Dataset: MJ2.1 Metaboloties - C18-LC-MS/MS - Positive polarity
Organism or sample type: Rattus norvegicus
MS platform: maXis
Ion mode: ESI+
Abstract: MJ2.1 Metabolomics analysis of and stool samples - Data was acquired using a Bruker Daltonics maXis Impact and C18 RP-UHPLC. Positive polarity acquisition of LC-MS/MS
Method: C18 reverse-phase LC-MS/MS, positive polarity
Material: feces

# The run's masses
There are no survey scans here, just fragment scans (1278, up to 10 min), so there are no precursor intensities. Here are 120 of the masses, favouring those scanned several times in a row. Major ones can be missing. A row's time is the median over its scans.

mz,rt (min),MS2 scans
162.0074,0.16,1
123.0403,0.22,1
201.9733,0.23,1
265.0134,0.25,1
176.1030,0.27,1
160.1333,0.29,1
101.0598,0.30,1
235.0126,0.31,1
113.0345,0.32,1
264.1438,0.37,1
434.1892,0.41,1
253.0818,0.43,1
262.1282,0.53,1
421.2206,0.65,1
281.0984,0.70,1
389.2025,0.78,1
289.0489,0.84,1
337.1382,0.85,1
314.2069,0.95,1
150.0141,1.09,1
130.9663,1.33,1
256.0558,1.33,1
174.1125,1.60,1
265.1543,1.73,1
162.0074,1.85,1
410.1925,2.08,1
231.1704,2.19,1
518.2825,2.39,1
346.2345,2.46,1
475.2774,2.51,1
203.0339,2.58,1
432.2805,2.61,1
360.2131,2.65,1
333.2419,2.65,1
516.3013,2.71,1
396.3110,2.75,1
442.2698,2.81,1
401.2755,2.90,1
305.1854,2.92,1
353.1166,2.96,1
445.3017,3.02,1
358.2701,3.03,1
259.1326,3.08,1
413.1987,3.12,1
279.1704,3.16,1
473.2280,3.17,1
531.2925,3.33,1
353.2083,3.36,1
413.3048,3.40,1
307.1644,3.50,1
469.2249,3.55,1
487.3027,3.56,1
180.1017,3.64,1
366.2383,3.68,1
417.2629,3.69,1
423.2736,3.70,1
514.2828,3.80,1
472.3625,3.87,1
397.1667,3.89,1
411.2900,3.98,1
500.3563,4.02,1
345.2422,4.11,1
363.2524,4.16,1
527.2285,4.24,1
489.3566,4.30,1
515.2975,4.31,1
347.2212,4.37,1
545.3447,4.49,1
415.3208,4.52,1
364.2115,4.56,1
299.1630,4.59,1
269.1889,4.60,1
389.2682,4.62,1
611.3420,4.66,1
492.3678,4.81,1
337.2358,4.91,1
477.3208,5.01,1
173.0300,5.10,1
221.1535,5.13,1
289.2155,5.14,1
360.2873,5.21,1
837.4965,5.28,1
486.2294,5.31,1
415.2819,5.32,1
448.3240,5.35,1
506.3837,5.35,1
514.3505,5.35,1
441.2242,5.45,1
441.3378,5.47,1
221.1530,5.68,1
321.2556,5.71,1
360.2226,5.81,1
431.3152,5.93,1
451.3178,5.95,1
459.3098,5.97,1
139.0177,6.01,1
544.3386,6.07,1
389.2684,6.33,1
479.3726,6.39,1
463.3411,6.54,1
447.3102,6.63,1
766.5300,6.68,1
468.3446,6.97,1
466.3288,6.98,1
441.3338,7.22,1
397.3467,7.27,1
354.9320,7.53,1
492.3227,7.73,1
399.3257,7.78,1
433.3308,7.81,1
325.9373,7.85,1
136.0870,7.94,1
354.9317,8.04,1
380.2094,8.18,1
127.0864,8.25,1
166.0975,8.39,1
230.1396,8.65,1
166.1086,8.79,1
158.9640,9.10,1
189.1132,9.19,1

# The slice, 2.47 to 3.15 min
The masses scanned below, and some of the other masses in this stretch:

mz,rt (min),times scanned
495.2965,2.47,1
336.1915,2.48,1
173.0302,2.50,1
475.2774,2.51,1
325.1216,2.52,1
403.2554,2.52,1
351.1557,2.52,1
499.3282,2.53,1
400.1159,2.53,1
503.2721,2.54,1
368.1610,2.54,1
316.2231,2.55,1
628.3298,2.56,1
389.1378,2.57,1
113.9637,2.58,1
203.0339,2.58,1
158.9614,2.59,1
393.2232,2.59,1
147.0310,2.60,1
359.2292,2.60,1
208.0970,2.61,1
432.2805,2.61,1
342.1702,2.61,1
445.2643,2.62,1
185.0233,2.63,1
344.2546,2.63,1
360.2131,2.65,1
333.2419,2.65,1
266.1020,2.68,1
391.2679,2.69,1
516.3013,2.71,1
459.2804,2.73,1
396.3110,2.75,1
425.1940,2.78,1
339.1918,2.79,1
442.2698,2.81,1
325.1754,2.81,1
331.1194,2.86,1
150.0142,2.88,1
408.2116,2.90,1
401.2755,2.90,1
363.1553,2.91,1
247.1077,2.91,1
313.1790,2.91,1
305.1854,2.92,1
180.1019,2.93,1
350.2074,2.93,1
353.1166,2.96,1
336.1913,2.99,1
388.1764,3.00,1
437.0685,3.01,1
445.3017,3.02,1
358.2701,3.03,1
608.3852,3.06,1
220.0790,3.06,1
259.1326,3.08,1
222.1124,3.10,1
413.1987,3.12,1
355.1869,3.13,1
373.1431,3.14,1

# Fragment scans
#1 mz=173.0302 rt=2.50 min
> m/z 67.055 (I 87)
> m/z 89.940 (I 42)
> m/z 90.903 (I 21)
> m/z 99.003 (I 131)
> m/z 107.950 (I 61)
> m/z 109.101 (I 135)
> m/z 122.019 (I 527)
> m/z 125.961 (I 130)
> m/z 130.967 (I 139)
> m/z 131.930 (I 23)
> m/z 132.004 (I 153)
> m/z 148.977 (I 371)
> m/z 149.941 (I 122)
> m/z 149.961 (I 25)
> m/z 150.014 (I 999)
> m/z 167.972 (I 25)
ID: Likely inorganic or metal-containing ion. This scan alone may not settle the call.

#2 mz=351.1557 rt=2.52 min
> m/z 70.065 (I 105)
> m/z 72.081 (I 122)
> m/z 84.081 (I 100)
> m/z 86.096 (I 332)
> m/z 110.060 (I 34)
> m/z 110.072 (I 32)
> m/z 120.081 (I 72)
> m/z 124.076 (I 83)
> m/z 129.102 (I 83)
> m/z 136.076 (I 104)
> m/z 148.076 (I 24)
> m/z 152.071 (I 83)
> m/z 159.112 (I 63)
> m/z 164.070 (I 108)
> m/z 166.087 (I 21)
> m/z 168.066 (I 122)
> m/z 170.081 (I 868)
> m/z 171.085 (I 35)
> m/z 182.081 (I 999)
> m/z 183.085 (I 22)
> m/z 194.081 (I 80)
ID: Low-mass fragments fit 170.081 C8H12NO3+, 168.066 C8H10NO3+, 159.112 C7H15N2O2+, 152.071 C8H10NO2+, 136.076 C8H10NO+, 129.102 C6H13N2O+, 124.076 C7H10NO+, 120.081 C8H10N+, 86.096 C5H12N+, 84.081 C5H10N+, 72.081 C4H10N+, 70.065 C4H8N+. Possible markers: 86.096 (leucine or isoleucine immonium). Ranked ion formulas (unconfirmed): C17H23N2O6+ 0.16.

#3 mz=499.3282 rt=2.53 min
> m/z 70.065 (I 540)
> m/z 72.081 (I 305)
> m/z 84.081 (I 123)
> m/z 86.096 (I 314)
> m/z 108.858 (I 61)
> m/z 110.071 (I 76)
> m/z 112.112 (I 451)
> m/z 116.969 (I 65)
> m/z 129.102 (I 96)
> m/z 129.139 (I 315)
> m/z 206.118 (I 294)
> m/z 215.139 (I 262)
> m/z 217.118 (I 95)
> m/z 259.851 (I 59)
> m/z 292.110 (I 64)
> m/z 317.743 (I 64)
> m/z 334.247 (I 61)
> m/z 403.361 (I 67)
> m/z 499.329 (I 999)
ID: Ion formula probably C28H43N4O4+.
Possible structures for C28H42N4O4 [M+H]+ (probability): O=C(CCc1ccccc1O)NCCCNCCCCNCCCNC(=O)CCc1ccccc1O: 0.11 | NCCCN(CCCCN(CCCN)C(=O)CCc1ccc(O)cc1)C(=O)CCc1ccc(O)cc1 (in silico): 0.05 | NCCCNCCCCN(CCCNC(=O)CCc1ccc(O)cc1)C(=O)CCc1ccc(O)cc1 (in silico): 0.03 | something else: 0.81
Annotated peaks: 70.065 C4H8N+ | 72.081 C4H10N+ | 84.081 C5H10N+ | 86.096 C5H12N+ | 110.071 C5H8N3+ | 112.112 C7H14N+ | 129.102 C6H13N2O+ | 129.139 C7H17N2+ | 206.118 C12H16NO2+ | 215.139 C10H19N2O3+ | 217.118 C9H17N2O4+ | 499.329 C28H43N4O4+ (precursor)

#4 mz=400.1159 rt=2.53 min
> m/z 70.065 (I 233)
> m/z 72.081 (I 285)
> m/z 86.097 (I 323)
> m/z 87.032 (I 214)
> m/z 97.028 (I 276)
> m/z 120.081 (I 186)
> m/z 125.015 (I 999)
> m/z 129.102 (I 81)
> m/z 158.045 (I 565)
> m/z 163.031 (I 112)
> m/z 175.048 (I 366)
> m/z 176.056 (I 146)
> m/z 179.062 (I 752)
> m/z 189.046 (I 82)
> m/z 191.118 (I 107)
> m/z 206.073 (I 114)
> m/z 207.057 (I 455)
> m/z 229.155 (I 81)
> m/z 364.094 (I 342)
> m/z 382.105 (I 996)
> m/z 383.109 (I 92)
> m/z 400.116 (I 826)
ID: Ion formula probably C18H23ClNO7+.
Possible structures for C18H22ClNO7 [M+H]+ (probability): O=C(NC1(c2ccccc2Cl)CCCCC1=O)C1OC(O)C(O)C(O)C1O (in silico): 0.08 | O=C(O)C1OC(NC2(c3ccccc3Cl)CCCCC2=O)C(O)C(O)C1O (in silico): 0.03 | something else: 0.89
Annotated peaks: 70.065 C4H8N+ | 72.081 C4H10N+ | 86.097 C5H12N+ | 97.028 C5H5O2+ | 120.081 C8H10N+ | 125.015 C7H6Cl+ | 158.045 C6H8NO4+ | 163.031 C10H8Cl+ | 176.056 C6H10NO5+ | 179.062 C11H12Cl+ | 189.046 C12H10Cl+ | 206.073 C12H13ClN+ | 207.057 C12H12ClO+ | 364.094 C18H19ClNO5+ loss of 2 H2O | 382.105 C18H21ClNO6+ loss of H2O | 400.116 C18H23ClNO7+ (precursor)

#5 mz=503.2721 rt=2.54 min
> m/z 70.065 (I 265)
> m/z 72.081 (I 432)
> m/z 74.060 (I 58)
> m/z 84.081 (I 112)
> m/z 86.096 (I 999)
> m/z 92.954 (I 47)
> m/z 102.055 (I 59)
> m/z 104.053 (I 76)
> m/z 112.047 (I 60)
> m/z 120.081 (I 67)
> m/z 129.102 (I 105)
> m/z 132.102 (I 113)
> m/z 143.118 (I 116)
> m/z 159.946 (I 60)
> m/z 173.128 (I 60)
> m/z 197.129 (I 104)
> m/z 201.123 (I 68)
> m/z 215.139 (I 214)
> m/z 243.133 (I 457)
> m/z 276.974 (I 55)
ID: Ion C22H39N4O9+, likely [M+H]+ of C22H38N4O9; structure open.
Possible structures for C22H38N4O9 [M+H]+ (probability): CC(C)CC(N)C(=O)NC(CCC(=O)O)C(=O)NC(CCC(=O)O)C(=O)NC(CC(C)C)C(=O)O: 0.13 | something else: 0.87
Annotated peaks: 70.065 C4H8N+ | 72.081 C4H10N+ | 74.060 C3H8NO+ | 84.081 C5H10N+ | 86.096 C5H12N+ | 102.055 C4H8NO2+ | 120.081 C8H10N+ | 129.102 C6H13N2O+ | 132.102 C6H14NO2+ | 143.118 C7H15N2O+ | 173.128 C8H17N2O2+ | 197.129 C10H17N2O2+ | 201.123 C9H17N2O3+ | 215.139 C10H19N2O3+ | 243.133 C11H19N2O4+

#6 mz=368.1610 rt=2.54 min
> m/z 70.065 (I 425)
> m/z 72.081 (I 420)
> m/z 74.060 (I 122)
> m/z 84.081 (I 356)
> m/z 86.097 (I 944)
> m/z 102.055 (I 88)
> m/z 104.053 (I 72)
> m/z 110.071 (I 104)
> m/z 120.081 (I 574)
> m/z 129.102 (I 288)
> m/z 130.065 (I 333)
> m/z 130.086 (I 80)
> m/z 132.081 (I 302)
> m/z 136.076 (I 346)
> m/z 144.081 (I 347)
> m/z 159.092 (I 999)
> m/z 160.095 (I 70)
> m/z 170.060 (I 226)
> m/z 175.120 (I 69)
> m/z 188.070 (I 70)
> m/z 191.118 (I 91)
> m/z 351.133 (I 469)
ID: [M+H]+ of C20H21N3O4; probably Tryptophyltyrosine, NC(Cc1c[nH]c2ccccc12)C(=O)NC(Cc1ccc(O)cc1)C(=O)O or a near isomer. Class: Carboxylic acids and derivatives.
Annotated peaks: 70.065 C4H8N+ | 72.081 C4H10N+ | 74.060 C3H8NO+ | 84.081 C5H10N+ | 86.097 C5H12N+ | 102.055 C4H8NO2+ | 110.071 C5H8N3+ | 120.081 C8H10N+ | 129.102 C6H13N2O+ | 130.065 C9H8N+ | 130.086 C6H12NO2+ | 132.081 C9H10N+ | 136.076 C8H10NO+ | 144.081 C10H10N+ | 159.092 C10H11N2+ | 170.060 C11H8NO+ | 188.070 C11H10NO2+ | 191.118 C11H15N2O+ | 351.133 C20H19N2O4+ loss of NH3

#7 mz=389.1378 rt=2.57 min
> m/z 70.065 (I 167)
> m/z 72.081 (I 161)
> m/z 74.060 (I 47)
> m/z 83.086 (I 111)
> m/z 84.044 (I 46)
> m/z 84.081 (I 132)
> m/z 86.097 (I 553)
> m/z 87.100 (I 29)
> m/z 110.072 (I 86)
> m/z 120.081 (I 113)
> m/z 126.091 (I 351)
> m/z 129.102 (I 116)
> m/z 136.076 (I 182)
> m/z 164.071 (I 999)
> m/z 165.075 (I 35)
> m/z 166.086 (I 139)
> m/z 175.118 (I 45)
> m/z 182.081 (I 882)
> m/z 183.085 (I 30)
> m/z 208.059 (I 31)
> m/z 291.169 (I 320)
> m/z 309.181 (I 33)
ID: Low-mass fragments fit 136.076 C8H10NO+, 129.102 C6H13N2O+, 126.091 C7H12NO+, 120.081 C8H10N+, 110.072 C5H8N3+, 86.097 C5H12N+, 84.081 C5H10N+, 83.086 C6H11+, 72.081 C4H10N+, 70.065 C4H8N+. Possible markers: 136.076 (tyrosine immonium), 86.097 (leucine or isoleucine immonium), 70.065 (proline immonium). Ranked ion formulas (unconfirmed): C16H25N2O7S+ 0.19.

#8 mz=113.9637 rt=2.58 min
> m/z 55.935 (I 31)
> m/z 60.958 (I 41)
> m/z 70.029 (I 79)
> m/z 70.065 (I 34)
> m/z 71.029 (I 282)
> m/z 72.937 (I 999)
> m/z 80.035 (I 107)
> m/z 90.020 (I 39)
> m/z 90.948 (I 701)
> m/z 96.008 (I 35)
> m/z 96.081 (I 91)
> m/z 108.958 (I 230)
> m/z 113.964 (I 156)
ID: Reads as iron adduct ion (FeC2H4NO+).

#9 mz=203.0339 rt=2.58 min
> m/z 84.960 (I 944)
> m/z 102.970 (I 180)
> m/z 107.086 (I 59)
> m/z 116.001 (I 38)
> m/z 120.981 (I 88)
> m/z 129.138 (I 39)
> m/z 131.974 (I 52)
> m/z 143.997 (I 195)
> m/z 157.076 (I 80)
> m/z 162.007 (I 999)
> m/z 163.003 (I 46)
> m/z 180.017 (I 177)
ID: Reads as calcium adduct ion (CaC5H11N2O4+).

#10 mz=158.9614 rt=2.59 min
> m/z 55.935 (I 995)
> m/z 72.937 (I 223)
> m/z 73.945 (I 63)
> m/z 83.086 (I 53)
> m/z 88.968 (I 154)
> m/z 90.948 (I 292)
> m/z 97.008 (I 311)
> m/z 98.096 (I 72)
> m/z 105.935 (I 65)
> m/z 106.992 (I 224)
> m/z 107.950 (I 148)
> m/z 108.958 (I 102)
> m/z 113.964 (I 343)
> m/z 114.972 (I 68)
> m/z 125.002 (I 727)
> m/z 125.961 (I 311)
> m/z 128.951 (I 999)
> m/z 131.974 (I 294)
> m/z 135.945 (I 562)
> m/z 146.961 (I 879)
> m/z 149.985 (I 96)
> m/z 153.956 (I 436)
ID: Likely salt cluster ion.

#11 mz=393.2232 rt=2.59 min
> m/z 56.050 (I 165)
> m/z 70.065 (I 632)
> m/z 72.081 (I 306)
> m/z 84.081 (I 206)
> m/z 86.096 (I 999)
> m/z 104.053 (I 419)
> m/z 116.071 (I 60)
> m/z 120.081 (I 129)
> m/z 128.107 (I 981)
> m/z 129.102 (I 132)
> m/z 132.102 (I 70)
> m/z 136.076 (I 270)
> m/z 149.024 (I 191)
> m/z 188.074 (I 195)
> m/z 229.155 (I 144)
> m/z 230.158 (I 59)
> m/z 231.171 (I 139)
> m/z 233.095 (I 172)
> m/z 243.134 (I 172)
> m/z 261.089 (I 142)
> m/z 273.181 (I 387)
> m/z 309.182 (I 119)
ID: Ion C17H33N2O8+, likely [M+H]+ of C17H32N2O8; structure open. This scan alone may not settle the call.
Annotated peaks: 56.050 C3H6N+ | 70.065 C4H8N+ | 72.081 C4H10N+ | 84.081 C5H10N+ | 86.096 C5H12N+ | 116.071 C5H10NO2+ | 120.081 C8H10N+ | 128.107 C7H14NO+ | 129.102 C6H13N2O+ | 132.102 C6H14NO2+ | 136.076 C8H10NO+ | 149.024 C8H5O3+ | 229.155 C11H21N2O3+ | 231.171 C11H23N2O3+ | 243.134 C11H19N2O4+ | 273.181 C13H25N2O4+ | 309.182 C16H25N2O4+

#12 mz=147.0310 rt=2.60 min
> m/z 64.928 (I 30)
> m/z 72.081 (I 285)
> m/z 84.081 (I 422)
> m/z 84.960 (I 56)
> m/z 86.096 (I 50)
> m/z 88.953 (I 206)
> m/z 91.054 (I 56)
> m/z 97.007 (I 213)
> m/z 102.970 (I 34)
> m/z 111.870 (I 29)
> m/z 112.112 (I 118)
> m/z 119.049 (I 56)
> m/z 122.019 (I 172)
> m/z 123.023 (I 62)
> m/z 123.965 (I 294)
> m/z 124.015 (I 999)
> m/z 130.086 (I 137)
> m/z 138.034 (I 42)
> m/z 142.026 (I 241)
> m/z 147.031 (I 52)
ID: No annotation.

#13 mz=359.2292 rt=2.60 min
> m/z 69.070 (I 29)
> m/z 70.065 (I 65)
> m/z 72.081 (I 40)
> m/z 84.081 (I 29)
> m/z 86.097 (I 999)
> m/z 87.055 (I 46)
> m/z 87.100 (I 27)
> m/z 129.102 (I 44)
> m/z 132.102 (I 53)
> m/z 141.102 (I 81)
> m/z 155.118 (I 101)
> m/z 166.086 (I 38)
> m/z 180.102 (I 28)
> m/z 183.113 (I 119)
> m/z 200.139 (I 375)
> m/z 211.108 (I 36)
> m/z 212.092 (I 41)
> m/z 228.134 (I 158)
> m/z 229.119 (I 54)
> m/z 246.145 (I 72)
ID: [M+H]+ of C16H30N4O5; a weak lead is Leu-Asn-Ile, CCC(C)C(NC(=O)C(CC(N)=O)NC(=O)C(N)CC(C)C)C(=O)O or something close to it.
Possible structures for C16H30N4O5 [M+H]+ (probability): Leu-Asn-Ile, CCC(C)C(NC(=O)C(CC(N)=O)NC(=O)C(N)CC(C)C)C(=O)O: 0.17 | Ile-Asn-Ile, CCC(C)C(N)C(=O)NC(CC(N)=O)C(=O)NC(C(=O)O)C(C)CC: 0.12 | Ile-Asn-Leu, CCC(C)C(N)C(=O)NC(CC(N)=O)C(=O)NC(CC(C)C)C(=O)O: 0.07 | Leu-Asn-Leu, CC(C)CC(N)C(=O)NC(CC(N)=O)C(=O)NC(CC(C)C)C(=O)O: 0.06 | something else: 0.58
Annotated peaks: 70.065 C4H8N+ | 72.081 C4H10N+ | 86.097 C5H12N+ | 87.055 C3H7N2O+ | 129.102 C6H13N2O+ | 132.102 C6H14NO2+ | 141.102 C7H13N2O+ | 155.118 C8H15N2O+ | 183.113 C9H15N2O2+ | 200.139 C9H18N3O2+ | 212.092 C10H14NO4+ | 228.134 C10H18N3O3+ | 229.119 C10H17N2O4+ | 246.145 C10H20N3O4+

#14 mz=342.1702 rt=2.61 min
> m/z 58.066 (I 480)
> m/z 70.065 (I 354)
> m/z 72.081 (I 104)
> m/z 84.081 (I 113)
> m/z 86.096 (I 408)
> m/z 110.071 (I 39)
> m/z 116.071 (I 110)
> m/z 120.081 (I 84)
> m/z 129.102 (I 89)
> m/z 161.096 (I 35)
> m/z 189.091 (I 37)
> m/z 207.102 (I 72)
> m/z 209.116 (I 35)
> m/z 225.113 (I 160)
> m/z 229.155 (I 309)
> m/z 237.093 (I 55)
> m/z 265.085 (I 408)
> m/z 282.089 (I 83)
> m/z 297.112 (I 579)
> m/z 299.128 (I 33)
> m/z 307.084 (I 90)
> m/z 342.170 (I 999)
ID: The ion is C20H24NO4+. Class: Aporphines.
Annotated peaks: 58.066 C3H8N+ | 70.065 C4H8N+ | 72.081 C4H10N+ | 84.081 C5H10N+ | 86.096 C5H12N+ | 116.071 C5H10NO2+ | 120.081 C8H10N+ | 161.096 C11H13O+ | 189.091 C12H13O2+ | 207.102 C12H15O3+ | 209.116 C12H17O3+ | 225.113 C12H17O4+ | 265.085 C17H13O3+ | 282.089 C17H14O4+• | 297.112 C18H17O4+ loss of C2H7N | 299.128 C18H19O4+ loss of C2H5N | 342.170 C20H24NO4+ (precursor)

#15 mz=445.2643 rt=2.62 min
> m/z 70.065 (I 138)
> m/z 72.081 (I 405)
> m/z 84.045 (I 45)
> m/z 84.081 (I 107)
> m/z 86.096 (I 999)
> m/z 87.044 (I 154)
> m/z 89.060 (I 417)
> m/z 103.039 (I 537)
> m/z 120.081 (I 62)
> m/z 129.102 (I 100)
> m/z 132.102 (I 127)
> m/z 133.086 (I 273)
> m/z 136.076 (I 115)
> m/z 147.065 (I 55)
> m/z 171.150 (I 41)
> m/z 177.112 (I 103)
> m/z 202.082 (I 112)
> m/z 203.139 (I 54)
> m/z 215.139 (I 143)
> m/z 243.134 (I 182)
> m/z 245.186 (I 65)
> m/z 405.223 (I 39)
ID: Ion C20H37N4O7+, likely [M+H]+ of C20H36N4O7; structure open.
Annotated peaks: 70.065 C4H8N+ | 72.081 C4H10N+ | 84.045 C4H6NO+ | 84.081 C5H10N+ | 86.096 C5H12N+ | 87.044 C4H7O2+ | 89.060 C4H9O2+ | 103.039 C4H7O3+ | 120.081 C8H10N+ | 129.102 C6H13N2O+ | 132.102 C6H14NO2+ | 133.086 C6H13O3+ | 136.076 C8H10NO+ | 147.065 C6H11O4+ | 171.150 C9H19N2O+ | 177.112 C8H17O4+ | 202.082 C7H12N3O4+ | 203.139 C9H19N2O3+ | 215.139 C10H19N2O3+ | 243.134 C11H19N2O4+ | 245.186 C12H25N2O3+

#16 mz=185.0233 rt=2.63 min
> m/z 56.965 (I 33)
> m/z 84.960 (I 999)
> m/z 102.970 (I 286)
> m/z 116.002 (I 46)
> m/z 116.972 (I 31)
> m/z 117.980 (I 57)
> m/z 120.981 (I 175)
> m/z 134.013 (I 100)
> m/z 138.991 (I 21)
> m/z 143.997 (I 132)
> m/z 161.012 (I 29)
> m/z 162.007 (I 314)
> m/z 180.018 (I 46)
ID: Reads as calcium adduct ion (CaC5H9N2O3+).

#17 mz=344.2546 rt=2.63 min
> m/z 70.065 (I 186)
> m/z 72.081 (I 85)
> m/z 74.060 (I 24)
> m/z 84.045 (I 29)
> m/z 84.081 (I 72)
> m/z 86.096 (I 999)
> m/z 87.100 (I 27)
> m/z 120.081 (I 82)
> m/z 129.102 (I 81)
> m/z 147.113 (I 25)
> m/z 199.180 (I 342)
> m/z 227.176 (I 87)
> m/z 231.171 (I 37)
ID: Ion C17H34N3O4+, likely [M+H]+ of C17H33N3O4; structure open.
Possible structures for C17H33N3O4 [M+H]+ (probability): Ile-Ile-Val, CCC(C)C(N)C(=O)NC(C(=O)NC(C(=O)O)C(C)C)C(C)CC: 0.18 | Leu-Ile-Val, CCC(C)C(NC(=O)C(N)CC(C)C)C(=O)NC(C(=O)O)C(C)C: 0.07 | Ile-Leu-Val, CCC(C)C(N)C(=O)NC(CC(C)C)C(=O)NC(C(=O)O)C(C)C: 0.07 | Leu-Leu-Val, CC(C)CC(N)C(=O)NC(CC(C)C)C(=O)NC(C(=O)O)C(C)C: 0.05 | something else: 0.63
Annotated peaks: 70.065 C4H8N+ | 72.081 C4H10N+ | 84.081 C5H10N+ | 86.096 C5H12N+ | 120.081 C8H10N+ | 129.102 C6H13N2O+ | 199.180 C11H23N2O+ | 227.176 C12H23N2O2+

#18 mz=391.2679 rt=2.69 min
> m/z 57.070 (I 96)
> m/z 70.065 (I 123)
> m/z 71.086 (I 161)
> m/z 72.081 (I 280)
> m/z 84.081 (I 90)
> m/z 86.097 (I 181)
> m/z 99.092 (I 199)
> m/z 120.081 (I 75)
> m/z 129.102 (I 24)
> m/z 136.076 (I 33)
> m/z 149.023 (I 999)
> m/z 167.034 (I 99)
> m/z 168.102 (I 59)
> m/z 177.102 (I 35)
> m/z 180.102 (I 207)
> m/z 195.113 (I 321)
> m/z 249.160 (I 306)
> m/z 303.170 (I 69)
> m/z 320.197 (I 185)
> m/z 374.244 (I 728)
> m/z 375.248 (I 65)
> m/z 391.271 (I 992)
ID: Ion formula probably C21H35N4O3+.
Annotated peaks: 57.070 C4H9+ | 70.065 C4H8N+ | 71.086 C5H11+ | 72.081 C4H10N+ | 84.081 C5H10N+ | 86.097 C5H12N+ | 99.092 C5H11N2+ | 120.081 C8H10N+ | 149.023 C8H5O3+ | 168.102 C9H14NO2+ | 180.102 C10H14NO2+ | 195.113 C10H15N2O2+ | 249.160 C14H21N2O2+ | 303.170 C17H23N2O3+ loss of C4H12N2 | 320.197 C17H26N3O3+ loss of C4H9N | 374.244 C21H32N3O3+ loss of NH3 | 391.271 C21H35N4O3+ (precursor)

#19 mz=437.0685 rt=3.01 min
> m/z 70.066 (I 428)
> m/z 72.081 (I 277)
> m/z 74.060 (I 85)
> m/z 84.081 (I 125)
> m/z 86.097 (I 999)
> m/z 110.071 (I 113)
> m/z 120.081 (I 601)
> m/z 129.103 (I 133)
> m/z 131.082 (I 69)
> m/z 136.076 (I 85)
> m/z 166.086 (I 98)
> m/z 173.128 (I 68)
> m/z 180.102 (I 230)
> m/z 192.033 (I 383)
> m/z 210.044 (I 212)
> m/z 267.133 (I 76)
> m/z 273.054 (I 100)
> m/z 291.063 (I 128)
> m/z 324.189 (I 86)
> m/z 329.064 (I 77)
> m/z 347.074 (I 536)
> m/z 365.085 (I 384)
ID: Low-mass fragments fit 136.076 C8H10NO+, 131.082 C5H11N2O2+, 129.103 C6H13N2O+, 120.081 C8H10N+, 110.071 C5H8N3+, 86.097 C5H12N+, 84.081 C5H10N+, 74.060 C3H8NO+, 72.081 C4H10N+, 70.066 C4H8N+. Possible markers: 120.081 (phenylalanine immonium), 86.097 (leucine or isoleucine immonium), 70.066 (proline immonium).

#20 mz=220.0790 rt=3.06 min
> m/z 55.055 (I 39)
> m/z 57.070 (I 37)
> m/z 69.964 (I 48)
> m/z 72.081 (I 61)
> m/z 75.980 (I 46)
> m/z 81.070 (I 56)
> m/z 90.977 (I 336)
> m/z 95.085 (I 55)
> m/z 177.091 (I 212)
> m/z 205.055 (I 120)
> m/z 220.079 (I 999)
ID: Low-mass fragments fit 95.085 C7H11+, 81.070 C6H9+, 55.055 C4H7+.

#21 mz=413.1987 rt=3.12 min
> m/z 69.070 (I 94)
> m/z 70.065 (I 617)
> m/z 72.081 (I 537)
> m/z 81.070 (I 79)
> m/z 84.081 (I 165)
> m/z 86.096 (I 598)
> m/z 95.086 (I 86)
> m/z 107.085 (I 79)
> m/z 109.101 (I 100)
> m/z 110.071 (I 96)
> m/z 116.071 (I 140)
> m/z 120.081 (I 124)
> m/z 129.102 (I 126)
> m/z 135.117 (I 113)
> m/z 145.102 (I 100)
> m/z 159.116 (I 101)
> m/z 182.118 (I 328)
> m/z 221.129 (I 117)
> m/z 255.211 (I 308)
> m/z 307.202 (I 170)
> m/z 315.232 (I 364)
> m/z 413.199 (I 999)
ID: Low-mass fragments fit 159.116 C12H15+, 145.102 C11H13+, 135.117 C10H15+, 120.081 C8H10N+, 116.071 C5H10NO2+, 110.071 C5H8N3+, 109.101 C8H13+, 107.085 C8H11+, 95.086 C7H11+, 86.096 C5H12N+, 84.081 C5H10N+, 81.070 C6H9+, 72.081 C4H10N+, 70.065 C4H8N+, 69.070 C5H9+. Possible markers: 120.081 (phenylalanine immonium), 110.071 (histidine immonium), 86.096 (leucine or isoleucine immonium).

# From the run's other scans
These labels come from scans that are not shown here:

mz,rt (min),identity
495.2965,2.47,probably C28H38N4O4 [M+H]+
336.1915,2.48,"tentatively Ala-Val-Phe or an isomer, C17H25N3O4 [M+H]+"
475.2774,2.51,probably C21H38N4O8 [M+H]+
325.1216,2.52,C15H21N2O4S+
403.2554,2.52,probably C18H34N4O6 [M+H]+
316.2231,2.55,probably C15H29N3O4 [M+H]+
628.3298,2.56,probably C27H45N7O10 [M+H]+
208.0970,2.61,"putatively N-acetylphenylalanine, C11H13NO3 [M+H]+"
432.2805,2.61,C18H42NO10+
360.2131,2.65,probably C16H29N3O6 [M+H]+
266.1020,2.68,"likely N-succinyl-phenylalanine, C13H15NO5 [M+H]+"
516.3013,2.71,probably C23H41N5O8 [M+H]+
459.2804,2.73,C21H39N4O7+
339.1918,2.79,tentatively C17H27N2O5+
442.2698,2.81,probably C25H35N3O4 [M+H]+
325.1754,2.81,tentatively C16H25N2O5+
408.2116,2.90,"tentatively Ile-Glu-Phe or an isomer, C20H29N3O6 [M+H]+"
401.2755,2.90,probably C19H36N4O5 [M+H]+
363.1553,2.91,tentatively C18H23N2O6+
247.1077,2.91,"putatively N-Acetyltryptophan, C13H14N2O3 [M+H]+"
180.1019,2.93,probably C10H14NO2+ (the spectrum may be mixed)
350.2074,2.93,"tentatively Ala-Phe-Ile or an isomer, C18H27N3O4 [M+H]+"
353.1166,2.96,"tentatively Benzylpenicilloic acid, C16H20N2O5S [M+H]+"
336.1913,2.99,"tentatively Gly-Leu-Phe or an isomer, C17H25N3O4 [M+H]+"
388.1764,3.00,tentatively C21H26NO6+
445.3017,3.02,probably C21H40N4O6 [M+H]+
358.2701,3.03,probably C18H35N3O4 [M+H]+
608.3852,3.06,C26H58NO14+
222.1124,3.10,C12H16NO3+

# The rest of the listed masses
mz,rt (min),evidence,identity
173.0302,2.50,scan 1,probably an inorganic or metal-containing ion
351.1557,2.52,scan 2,no label
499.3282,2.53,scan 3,tentatively C28H43N4O4+
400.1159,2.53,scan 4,tentatively C18H23ClNO7+
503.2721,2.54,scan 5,probably C22H38N4O9 [M+H]+
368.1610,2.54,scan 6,"likely Tryptophyltyrosine or an isomer, C20H21N3O4 [M+H]+"
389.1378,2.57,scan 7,no label
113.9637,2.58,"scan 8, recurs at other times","probably an iron adduct ion (perhaps background, or a peak's tail)"
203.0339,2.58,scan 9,probably a calcium adduct ion
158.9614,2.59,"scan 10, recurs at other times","probably a salt cluster ion (perhaps background, or a peak's tail)"
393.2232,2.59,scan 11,probably C17H32N2O8 [M+H]+
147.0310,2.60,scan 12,no label
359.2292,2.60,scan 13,"tentatively Leu-Asn-Ile or an isomer, C16H30N4O5 [M+H]+"
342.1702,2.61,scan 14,C20H24NO4+
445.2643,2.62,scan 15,probably C20H36N4O7 [M+H]+
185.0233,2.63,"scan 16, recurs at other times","probably a calcium adduct ion (perhaps background, or a peak's tail)"
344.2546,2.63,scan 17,probably C17H33N3O4 [M+H]+
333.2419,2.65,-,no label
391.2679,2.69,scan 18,tentatively C21H35N4O3+
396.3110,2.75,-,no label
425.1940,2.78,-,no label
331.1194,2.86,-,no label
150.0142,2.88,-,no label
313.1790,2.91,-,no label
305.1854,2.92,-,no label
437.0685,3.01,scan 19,no label
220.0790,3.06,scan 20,no label
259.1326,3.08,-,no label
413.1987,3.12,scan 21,no label
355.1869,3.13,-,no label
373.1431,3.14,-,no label